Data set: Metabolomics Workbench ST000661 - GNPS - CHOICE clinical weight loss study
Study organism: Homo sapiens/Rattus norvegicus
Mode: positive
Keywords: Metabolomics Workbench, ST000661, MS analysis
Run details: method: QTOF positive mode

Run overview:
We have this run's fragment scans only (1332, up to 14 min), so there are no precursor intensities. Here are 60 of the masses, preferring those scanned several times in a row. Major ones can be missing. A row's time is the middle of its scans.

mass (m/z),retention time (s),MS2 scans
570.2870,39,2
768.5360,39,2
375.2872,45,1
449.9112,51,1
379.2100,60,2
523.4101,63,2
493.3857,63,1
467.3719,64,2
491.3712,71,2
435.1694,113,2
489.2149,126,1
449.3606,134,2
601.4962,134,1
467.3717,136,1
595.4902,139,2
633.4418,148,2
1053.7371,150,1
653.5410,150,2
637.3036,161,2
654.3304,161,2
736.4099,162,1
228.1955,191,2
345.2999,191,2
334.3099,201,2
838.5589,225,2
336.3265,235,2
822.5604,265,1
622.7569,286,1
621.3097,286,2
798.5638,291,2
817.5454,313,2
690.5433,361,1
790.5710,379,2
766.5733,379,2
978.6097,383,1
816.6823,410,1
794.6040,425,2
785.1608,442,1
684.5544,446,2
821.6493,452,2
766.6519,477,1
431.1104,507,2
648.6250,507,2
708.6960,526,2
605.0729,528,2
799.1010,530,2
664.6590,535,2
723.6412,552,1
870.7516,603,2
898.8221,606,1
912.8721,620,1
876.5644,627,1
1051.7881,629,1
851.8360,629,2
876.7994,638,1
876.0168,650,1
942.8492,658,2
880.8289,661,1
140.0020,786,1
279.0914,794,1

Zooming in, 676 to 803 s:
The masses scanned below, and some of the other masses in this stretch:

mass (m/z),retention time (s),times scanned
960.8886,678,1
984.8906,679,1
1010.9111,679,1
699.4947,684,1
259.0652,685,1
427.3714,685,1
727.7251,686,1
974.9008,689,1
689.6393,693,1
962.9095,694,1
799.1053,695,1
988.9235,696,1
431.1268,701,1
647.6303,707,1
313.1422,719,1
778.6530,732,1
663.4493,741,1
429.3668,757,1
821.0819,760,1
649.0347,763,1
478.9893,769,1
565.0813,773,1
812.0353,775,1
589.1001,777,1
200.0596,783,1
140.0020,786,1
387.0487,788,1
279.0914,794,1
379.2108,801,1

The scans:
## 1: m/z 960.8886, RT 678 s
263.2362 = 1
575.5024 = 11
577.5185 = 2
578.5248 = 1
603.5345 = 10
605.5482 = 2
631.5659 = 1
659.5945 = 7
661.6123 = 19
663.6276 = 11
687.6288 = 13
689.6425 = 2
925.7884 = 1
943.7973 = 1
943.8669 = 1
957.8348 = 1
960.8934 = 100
triacylglycerol; TG 58:2; C61H114O6; [M+NH4]+. Sum composition; the individual chains are not resolved.
Peak formulas, by exact mass:
  m/z 960.8934 C61H118NO6+ precursor
  m/z 689.6425 C45H85O4+
  m/z 687.6288 C45H83O4+
  m/z 663.6276 C43H83O4+
  m/z 661.6123 C43H81O4+
  m/z 659.5945 C43H79O4+
  m/z 631.5659 C41H75O4+
  m/z 605.5482 C39H73O4+
  m/z 603.5345 C39H71O4+
  m/z 577.5185 C37H69O4+
  m/z 575.5024 C37H67O4+

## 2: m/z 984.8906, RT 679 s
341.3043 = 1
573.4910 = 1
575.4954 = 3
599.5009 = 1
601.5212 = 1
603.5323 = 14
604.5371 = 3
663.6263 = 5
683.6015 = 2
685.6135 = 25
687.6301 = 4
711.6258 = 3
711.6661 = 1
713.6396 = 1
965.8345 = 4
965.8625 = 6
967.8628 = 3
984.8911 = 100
Level 3: TG 60:4 | C63H114O6 | [M+NH4]+. Sum composition; the individual chains are not resolved.
Peak formulas, by exact mass:
  m/z 984.8911 C63H118NO6+ precursor
  m/z 711.6661 C48H87O3+
  m/z 711.6258 C47H83O4+
  m/z 687.6301 C45H83O4+
  m/z 685.6135 C45H81O4+
  m/z 663.6263 C43H83O4+
  m/z 603.5323 C39H71O4+
  m/z 601.5212 C39H69O4+
  m/z 599.5009 C39H67O4+
  m/z 573.4910 C37H65O4+

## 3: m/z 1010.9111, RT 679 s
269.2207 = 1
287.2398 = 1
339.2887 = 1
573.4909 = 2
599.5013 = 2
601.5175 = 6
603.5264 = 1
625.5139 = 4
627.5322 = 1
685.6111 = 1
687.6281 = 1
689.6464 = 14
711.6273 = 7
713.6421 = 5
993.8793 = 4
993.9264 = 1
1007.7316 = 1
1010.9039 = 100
Level 3: TG 62:5 | C65H116O6 | [M+NH4]+. Only the total of carbons and double bonds is known.
Peak formulas, by exact mass:
  m/z 1010.9039 C65H120NO6+ precursor
  m/z 713.6421 C47H85O4+
  m/z 711.6273 C47H83O4+
  m/z 689.6464 C45H85O4+
  m/z 687.6281 C45H83O4+
  m/z 685.6111 C45H81O4+
  m/z 627.5322 C41H71O4+
  m/z 601.5175 C39H69O4+
  m/z 599.5013 C39H67O4+
  m/z 573.4909 C37H65O4+
  m/z 339.2887 C21H39O3+

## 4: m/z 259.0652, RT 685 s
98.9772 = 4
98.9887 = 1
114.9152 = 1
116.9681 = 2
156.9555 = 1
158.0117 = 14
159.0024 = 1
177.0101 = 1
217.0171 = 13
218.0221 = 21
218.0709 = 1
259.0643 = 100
Probably not a sample metabolite as such: iron adduct ion, FeC13H17NO+.

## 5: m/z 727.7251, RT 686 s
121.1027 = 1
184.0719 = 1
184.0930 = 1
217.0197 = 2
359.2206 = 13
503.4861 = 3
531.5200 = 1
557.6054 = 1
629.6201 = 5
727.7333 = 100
Ranked ion formulas (unconfirmed): C45H95N2O4+, score 0.12. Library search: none.

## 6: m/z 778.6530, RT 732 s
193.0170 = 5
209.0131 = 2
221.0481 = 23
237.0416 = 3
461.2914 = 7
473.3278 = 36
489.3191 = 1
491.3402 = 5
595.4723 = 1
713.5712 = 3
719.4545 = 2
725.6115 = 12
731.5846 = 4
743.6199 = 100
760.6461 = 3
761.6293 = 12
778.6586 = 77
Mass differences fit NH3 to 761.6293, H2O + NH3 to 743.6199. No confident formula. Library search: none.

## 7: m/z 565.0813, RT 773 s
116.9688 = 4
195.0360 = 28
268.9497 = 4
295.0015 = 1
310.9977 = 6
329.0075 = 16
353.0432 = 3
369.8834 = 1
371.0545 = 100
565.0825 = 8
Ranked ion formulas (unconfirmed): C16H27N2O16P2+, score 0.23. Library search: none.

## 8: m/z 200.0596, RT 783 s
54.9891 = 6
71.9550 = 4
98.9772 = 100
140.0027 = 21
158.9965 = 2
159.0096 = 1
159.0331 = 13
Probably not a sample metabolite as such: calcium adduct ion, CaC7H14NO3+.

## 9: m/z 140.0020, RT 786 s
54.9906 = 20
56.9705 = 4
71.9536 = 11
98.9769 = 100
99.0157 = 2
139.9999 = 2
Reads as inorganic or metal-containing ion.

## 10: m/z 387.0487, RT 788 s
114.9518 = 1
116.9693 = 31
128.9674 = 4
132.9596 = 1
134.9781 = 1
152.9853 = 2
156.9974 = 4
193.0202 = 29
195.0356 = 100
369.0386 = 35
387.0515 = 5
Mass differences fit H2O to 369.0386. Ranked ion formulas (unconfirmed): C19H11F3N2O2P+, score 0.47. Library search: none.

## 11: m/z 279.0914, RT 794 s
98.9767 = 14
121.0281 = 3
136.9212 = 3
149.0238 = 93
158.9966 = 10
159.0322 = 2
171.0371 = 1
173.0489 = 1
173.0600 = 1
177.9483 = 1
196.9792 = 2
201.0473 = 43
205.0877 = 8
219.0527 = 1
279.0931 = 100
Ion formula C18H16OP+; adduct and structure open.

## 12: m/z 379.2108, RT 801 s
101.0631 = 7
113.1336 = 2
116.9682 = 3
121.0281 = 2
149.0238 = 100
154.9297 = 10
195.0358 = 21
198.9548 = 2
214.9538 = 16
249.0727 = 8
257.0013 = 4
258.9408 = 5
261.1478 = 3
Ion formula probably C21H31O6+. Class: Benzene and substituted derivatives.
Peak formulas, by exact mass:
  m/z 149.0238 C8H5O3+

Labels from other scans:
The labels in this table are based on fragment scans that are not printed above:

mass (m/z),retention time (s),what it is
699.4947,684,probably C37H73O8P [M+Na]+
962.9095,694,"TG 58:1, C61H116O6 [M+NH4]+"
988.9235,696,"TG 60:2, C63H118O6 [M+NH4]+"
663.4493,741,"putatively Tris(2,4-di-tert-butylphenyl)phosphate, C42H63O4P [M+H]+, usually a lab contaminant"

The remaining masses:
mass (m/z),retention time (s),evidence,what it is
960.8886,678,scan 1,"TG 58:2, C61H114O6 [M+NH4]+"
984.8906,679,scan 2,"TG 60:4, C63H114O6 [M+NH4]+"
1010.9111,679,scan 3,"TG 62:5, C65H116O6 [M+NH4]+"
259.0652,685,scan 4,probably an iron adduct ion
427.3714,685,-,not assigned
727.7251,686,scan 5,not assigned
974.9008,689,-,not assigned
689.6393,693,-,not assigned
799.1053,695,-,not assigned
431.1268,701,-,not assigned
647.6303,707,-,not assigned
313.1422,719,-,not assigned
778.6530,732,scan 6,not assigned
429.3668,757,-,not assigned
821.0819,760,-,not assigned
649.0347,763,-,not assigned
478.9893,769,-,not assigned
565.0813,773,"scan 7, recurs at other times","not assigned (perhaps background, or a peak's tail)"
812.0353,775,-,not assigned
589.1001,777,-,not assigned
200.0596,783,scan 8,probably a calcium adduct ion
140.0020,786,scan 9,probably an inorganic or metal-containing ion
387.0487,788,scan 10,not assigned
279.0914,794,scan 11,probably C18H16OP+
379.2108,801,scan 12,tentatively C21H31O6+